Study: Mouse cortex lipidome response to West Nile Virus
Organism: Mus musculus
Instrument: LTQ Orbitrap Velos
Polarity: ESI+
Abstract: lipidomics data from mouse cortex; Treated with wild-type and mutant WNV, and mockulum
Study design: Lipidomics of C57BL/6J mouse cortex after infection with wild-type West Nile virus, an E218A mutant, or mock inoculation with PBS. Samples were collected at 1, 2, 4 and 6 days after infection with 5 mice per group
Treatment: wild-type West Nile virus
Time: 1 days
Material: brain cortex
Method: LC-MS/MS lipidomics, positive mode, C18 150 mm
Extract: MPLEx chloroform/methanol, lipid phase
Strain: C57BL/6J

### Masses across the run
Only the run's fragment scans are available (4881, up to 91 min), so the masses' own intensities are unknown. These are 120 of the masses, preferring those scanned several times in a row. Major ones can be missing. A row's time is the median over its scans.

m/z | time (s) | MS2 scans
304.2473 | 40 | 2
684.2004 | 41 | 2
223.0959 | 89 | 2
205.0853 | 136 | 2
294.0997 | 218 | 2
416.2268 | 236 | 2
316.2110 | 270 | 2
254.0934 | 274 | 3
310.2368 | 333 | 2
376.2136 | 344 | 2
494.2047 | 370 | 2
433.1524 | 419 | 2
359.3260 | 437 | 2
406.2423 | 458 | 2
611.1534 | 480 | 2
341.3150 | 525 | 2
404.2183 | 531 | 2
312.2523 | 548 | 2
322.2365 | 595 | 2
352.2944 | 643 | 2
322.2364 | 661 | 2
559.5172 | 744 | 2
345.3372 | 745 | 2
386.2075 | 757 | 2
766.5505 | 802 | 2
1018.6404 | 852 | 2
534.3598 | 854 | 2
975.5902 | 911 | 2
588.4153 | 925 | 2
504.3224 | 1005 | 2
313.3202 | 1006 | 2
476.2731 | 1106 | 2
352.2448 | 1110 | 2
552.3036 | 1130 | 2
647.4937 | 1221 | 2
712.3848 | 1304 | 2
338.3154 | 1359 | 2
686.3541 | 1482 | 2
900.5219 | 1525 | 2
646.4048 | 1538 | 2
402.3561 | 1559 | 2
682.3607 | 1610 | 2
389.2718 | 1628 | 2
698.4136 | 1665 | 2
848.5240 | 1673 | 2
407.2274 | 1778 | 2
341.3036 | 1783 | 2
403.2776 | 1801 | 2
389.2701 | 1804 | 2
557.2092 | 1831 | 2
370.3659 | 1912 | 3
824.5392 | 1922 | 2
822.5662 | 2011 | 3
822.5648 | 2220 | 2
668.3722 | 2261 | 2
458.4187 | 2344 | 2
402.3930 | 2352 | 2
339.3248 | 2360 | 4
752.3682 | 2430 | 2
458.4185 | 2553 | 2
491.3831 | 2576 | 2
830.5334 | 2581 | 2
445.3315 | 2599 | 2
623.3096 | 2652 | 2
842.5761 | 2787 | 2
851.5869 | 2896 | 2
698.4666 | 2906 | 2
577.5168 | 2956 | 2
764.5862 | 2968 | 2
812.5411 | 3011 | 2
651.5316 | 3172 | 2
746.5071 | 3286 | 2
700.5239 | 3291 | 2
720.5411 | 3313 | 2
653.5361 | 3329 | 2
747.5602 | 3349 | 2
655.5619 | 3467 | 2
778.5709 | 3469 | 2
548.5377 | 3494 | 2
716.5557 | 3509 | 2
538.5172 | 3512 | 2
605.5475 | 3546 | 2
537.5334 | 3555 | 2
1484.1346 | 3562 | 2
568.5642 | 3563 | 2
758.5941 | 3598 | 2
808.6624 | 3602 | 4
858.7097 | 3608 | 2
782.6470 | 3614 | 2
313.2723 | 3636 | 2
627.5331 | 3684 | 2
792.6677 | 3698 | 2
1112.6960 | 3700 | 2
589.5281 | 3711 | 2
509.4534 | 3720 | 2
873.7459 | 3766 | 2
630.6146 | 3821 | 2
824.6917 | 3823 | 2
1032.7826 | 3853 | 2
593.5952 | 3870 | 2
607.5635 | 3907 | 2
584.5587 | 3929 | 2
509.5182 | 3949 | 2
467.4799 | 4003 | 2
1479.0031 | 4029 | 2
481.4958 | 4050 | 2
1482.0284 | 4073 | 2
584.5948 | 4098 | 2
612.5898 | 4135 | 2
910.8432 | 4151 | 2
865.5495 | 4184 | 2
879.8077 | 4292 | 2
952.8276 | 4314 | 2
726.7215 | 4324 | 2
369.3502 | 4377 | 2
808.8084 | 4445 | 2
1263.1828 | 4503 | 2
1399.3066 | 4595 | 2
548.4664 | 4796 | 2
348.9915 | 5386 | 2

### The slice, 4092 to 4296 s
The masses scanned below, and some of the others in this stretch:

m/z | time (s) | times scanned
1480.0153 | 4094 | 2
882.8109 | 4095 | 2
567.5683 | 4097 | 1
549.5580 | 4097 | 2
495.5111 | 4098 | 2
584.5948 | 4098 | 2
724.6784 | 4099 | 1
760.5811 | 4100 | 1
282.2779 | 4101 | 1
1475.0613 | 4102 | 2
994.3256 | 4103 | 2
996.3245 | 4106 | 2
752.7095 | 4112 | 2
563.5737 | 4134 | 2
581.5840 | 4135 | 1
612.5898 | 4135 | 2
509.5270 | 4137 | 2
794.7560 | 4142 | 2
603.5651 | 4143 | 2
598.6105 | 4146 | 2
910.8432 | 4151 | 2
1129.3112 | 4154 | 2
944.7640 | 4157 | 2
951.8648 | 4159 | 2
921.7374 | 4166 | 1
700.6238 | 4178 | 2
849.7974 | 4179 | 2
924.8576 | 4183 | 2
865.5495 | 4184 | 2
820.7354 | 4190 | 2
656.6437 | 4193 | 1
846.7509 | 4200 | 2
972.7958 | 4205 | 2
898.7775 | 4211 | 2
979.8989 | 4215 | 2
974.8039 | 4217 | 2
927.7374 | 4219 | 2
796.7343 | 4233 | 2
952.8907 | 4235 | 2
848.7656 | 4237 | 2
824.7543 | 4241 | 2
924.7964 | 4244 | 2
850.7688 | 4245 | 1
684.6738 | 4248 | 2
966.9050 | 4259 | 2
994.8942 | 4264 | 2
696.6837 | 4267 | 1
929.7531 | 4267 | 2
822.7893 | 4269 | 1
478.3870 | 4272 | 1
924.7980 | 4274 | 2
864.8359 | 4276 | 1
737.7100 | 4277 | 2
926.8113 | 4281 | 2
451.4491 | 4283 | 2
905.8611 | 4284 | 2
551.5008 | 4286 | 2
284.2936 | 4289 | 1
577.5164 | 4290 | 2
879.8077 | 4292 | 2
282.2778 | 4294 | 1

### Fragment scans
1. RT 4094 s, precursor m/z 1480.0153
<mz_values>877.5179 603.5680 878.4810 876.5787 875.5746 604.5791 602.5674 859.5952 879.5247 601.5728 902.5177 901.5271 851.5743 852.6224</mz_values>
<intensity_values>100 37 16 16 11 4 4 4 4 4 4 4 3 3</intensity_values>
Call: Tentative composition C81H150NaO17P2+. A better scan would help confirm this. Much of the strong signal is not assigned to this ion.

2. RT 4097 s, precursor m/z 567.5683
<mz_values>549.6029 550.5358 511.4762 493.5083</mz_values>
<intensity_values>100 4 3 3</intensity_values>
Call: Tentative composition C37H75O3+. A better scan would help confirm this. Much of the strong signal is not assigned to this ion.

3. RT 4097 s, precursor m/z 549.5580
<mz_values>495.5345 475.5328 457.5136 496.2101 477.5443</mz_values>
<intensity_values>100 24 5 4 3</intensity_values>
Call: Reads as inorganic or metal-containing ion. Estimated probability 0.80.

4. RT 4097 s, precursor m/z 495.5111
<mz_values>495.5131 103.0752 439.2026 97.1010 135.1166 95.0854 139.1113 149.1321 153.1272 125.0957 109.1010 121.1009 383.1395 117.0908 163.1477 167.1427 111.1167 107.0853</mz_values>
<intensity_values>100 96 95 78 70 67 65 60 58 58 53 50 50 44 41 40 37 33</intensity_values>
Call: Tentative composition C33H67O2+. Estimated probability 0.59.
Annotated peaks: m/z 495.5131 C33H67O2+ precursor; m/z 167.1427 C11H19O+; m/z 163.1477 C12H19+; m/z 153.1272 C10H17O+; m/z 149.1321 C11H17+; m/z 139.1113 C9H15O+; m/z 135.1166 C10H15+; m/z 125.0957 C8H13O+; m/z 121.1009 C9H13+; m/z 117.0908 C6H13O2+; m/z 111.1167 C8H15+; m/z 109.1010 C8H13+; m/z 107.0853 C8H11+; m/z 103.0752 C5H11O2+; m/z 97.1010 C7H13+; m/z 95.0854 C7H11+

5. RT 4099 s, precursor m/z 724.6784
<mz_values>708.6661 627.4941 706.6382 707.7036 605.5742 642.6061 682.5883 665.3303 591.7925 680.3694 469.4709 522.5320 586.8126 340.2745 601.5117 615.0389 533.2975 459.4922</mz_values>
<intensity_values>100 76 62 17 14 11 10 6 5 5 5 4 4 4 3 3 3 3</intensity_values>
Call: Tentative composition C45H90NO5+. A better scan would help confirm this.

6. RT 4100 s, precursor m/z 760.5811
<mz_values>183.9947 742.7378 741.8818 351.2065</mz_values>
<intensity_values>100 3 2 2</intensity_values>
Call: Tentative composition C42H83NO8P+. Estimated probability 0.53.

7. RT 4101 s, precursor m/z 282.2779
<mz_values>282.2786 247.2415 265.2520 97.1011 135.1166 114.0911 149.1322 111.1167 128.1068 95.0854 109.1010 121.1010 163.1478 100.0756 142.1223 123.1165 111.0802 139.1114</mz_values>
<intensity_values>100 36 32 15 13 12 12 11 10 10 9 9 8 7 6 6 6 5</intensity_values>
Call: Tentatively the lipid FA 18:1 amide (C18H35NO, [M+H]+). Estimated probability 0.53.
Annotated peaks: m/z 282.2786 C18H36NO+ precursor; m/z 265.2520 C18H33O+ (NH3 lost); m/z 247.2415 C18H31+ (H2O + NH3 lost); m/z 149.1322 C11H17+; m/z 142.1223 C8H16NO+ (C10H20 lost); m/z 139.1114 C9H15O+ (C9H21N lost); m/z 135.1166 C10H15+; m/z 128.1068 C7H14NO+ (C11H22 lost); m/z 123.1165 C9H15+ (C9H21NO lost); m/z 121.1010 C9H13+; m/z 114.0911 C6H12NO+ (C12H24 lost); m/z 111.1167 C8H15+ (C10H21NO lost); m/z 111.0802 C7H11O+ (C11H25N lost); m/z 109.1010 C8H13+ (C10H23NO lost); m/z 100.0756 C5H10NO+ (C13H26 lost); m/z 97.1011 C7H13+ (C11H23NO lost); m/z 95.0854 C7H11+ (C11H25NO lost)

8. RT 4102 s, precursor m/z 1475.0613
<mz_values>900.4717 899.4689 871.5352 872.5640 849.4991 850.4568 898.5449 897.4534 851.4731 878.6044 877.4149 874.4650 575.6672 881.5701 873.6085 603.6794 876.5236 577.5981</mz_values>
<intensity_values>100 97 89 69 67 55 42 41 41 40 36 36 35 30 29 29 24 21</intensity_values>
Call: Tentative composition C81H154NO17P2+. A better scan would help confirm this. Much of the strong signal is not assigned to this ion.

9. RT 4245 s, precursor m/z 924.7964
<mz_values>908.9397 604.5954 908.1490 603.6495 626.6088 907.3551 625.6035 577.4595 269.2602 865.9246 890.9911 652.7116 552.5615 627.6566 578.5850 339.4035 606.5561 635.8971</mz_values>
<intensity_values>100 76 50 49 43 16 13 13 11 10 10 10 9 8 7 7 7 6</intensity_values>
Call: Tentative composition C59H106NO6+.

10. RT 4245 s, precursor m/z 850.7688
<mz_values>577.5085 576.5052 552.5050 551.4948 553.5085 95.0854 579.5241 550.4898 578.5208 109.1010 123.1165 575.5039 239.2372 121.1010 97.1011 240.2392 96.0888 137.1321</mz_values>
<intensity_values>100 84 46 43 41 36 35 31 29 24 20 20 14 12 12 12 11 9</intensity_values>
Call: Small ions: 137.1321 C10H17+, 123.1165 C9H15+, 121.1010 C9H13+, 109.1010 C8H13+, 97.1011 C7H13+, 95.0854 C7H11+. Formula: undetermined. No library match.

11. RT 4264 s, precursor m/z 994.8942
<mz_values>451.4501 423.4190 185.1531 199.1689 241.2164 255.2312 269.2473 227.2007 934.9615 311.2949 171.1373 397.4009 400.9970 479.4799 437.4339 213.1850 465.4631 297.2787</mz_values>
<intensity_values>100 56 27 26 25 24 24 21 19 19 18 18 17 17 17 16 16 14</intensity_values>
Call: Formula: undetermined. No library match.

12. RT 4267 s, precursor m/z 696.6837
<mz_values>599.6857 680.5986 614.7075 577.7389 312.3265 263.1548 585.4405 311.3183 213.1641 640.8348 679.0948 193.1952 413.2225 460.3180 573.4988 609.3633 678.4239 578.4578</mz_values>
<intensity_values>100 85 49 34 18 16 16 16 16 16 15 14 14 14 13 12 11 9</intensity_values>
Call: The ion is C44H90NO4+. A better scan would help confirm this.

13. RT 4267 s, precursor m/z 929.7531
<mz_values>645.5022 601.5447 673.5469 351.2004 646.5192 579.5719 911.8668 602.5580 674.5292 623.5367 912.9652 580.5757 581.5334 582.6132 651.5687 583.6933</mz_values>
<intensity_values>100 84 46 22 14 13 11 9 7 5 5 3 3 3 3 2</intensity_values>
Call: The ion is C59H102NaO6+. A better scan would help confirm this.

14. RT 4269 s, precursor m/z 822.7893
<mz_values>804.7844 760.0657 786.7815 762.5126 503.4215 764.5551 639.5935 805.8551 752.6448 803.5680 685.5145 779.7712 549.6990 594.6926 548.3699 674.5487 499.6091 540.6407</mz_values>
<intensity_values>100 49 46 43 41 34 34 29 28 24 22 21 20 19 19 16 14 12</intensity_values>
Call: Tentative composition C52H104NO5+. A better scan would help confirm this.

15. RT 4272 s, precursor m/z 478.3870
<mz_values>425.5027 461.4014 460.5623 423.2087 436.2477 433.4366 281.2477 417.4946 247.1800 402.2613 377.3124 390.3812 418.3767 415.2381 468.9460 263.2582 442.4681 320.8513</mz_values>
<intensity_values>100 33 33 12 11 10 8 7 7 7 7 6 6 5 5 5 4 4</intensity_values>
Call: Tentative composition C29H52NO4+.

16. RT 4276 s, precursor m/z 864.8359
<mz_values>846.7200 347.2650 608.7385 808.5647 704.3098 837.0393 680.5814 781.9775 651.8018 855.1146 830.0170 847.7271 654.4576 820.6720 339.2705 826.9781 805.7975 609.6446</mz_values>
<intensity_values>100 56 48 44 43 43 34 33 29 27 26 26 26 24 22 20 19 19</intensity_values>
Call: Tentative composition C55H110NO5+. A better scan would help confirm this.

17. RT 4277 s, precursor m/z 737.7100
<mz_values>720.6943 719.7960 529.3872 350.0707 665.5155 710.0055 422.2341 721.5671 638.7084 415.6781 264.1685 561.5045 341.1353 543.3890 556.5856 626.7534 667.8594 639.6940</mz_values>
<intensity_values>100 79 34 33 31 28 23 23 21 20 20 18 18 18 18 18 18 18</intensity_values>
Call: Tentative composition C46H93N2O4+. This ion alone may not settle the call.

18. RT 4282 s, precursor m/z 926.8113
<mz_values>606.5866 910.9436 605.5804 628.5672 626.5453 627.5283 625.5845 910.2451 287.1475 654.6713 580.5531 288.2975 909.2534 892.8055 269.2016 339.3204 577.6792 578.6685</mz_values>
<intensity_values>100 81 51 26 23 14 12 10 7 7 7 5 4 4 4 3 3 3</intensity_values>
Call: Tentative composition C59H108NO6+.

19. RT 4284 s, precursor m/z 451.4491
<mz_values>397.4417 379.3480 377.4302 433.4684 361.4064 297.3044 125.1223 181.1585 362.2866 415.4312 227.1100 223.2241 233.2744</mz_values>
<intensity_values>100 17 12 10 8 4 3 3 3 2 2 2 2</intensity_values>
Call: Tentative composition C30H59O2+.

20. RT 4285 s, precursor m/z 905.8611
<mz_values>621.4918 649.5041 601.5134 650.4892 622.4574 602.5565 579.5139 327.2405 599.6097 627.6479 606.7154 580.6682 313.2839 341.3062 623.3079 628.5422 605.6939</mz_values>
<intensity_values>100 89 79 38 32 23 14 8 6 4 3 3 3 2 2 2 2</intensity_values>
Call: Tentative composition C57H113N2O5+. This ion alone may not settle the call.

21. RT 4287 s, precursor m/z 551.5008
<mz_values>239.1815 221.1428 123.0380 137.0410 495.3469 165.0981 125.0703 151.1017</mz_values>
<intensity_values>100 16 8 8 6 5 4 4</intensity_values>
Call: The ion is C35H67O4+. A better scan would help confirm this.

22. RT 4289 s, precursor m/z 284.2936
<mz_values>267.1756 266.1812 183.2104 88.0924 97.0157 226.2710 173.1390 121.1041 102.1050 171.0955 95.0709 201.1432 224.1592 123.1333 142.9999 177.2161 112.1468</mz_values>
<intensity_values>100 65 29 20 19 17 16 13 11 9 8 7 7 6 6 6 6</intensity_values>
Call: The ion is C18H38NO+.

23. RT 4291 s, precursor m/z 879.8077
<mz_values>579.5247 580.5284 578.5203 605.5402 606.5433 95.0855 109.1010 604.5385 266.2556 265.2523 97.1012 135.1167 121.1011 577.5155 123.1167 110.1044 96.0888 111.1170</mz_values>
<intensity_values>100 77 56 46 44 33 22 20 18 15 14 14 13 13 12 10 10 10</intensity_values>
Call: Tentative composition C54H107N2O6+. A better scan would help confirm this. Estimated probability 0.75.
Annotated peaks: m/z 606.5433 C38H72NO4+; m/z 580.5284 C36H70NO4+; m/z 577.5155 C32H69N2O6+; m/z 265.2523 C18H33O+; m/z 135.1167 C10H15+; m/z 123.1167 C9H15+; m/z 121.1011 C9H13+; m/z 111.1170 C8H15+; m/z 109.1010 C8H13+; m/z 97.1012 C7H13+; m/z 95.0855 C7H11+

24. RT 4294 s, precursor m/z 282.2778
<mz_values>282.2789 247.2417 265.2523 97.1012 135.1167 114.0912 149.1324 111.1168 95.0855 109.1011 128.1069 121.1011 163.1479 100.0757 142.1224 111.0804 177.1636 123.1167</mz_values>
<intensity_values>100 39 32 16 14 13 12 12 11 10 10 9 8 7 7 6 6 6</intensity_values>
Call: Tentatively the lipid FA 18:1 amide (C18H35NO, [M+H]+). Estimated probability 0.50.
Annotated peaks: m/z 282.2789 C18H36NO+ precursor; m/z 265.2523 C18H33O+ (NH3 lost); m/z 247.2417 C18H31+ (H2O + NH3 lost); m/z 149.1324 C11H17+; m/z 142.1224 C8H16NO+ (C10H20 lost); m/z 135.1167 C10H15+; m/z 128.1069 C7H14NO+ (C11H22 lost); m/z 123.1167 C9H15+ (C9H21NO lost); m/z 121.1011 C9H13+; m/z 114.0912 C6H12NO+ (C12H24 lost); m/z 111.1168 C8H15+ (C10H21NO lost); m/z 111.0804 C7H11O+ (C11H25N lost); m/z 109.1011 C8H13+ (C10H23NO lost); m/z 100.0757 C5H10NO+ (C13H26 lost); m/z 97.1012 C7H13+ (C11H23NO lost); m/z 95.0855 C7H11+ (C11H25NO lost)

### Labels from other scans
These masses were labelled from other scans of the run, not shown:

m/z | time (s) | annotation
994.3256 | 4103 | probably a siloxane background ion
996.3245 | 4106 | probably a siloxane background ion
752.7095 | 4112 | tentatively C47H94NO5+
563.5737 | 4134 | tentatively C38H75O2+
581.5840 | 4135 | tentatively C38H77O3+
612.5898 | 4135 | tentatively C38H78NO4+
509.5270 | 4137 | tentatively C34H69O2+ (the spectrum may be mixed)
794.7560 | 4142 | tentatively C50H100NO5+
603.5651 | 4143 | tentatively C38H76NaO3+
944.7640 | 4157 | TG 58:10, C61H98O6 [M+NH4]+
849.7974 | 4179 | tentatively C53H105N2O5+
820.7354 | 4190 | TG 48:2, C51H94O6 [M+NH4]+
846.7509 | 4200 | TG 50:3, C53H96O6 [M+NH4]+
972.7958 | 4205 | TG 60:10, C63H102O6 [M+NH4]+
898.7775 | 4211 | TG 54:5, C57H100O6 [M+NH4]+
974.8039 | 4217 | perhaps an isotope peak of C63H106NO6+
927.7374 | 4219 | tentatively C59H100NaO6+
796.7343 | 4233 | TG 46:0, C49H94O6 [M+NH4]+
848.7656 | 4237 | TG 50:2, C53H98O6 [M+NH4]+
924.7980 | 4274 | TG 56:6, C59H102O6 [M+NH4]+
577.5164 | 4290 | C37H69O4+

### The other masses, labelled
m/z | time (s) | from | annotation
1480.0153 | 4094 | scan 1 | tentatively C81H150NaO17P2+ (the spectrum may be mixed)
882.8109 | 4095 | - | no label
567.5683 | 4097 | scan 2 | tentatively C37H75O3+ (the spectrum may be mixed)
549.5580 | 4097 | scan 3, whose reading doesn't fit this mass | no label
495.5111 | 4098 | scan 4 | tentatively C33H67O2+
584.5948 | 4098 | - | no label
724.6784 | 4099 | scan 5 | tentatively C45H90NO5+
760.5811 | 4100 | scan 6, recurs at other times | tentatively C42H83NO8P+ (perhaps background, or a peak's tail)
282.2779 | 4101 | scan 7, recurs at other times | tentatively FA 18:1 amide, C18H35NO [M+H]+, usually a lab contaminant (perhaps background, or a peak's tail)
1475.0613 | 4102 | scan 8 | tentatively C81H154NO17P2+ (the spectrum may be mixed)
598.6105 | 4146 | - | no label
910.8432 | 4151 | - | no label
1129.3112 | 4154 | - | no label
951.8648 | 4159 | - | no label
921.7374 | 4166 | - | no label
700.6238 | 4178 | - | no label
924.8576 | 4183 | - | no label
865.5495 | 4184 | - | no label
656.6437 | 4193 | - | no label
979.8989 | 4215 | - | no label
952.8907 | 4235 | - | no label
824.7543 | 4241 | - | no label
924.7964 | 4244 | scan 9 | tentatively C59H106NO6+
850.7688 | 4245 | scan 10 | no label
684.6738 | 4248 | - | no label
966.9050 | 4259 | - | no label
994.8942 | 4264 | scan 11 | no label
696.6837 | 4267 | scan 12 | probably C44H90NO4+
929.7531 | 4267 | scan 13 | probably C59H102NaO6+
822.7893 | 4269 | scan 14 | tentatively C52H104NO5+
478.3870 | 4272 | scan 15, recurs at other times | tentatively C29H52NO4+ (perhaps background, or a peak's tail)
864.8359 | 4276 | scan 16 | tentatively C55H110NO5+
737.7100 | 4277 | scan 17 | tentatively C46H93N2O4+
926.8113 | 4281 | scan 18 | tentatively C59H108NO6+
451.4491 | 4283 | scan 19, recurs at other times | tentatively C30H59O2+ (perhaps background, or a peak's tail)
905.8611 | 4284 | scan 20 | tentatively C57H113N2O5+
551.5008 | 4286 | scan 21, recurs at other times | probably C35H67O4+ (perhaps background, or a peak's tail)
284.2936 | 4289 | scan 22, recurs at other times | probably C18H38NO+ (perhaps background, or a peak's tail)
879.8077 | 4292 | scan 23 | tentatively C54H107N2O6+
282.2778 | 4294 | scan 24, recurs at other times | tentatively FA 18:1 amide, C18H35NO [M+H]+, usually a lab contaminant (perhaps background, or a peak's tail)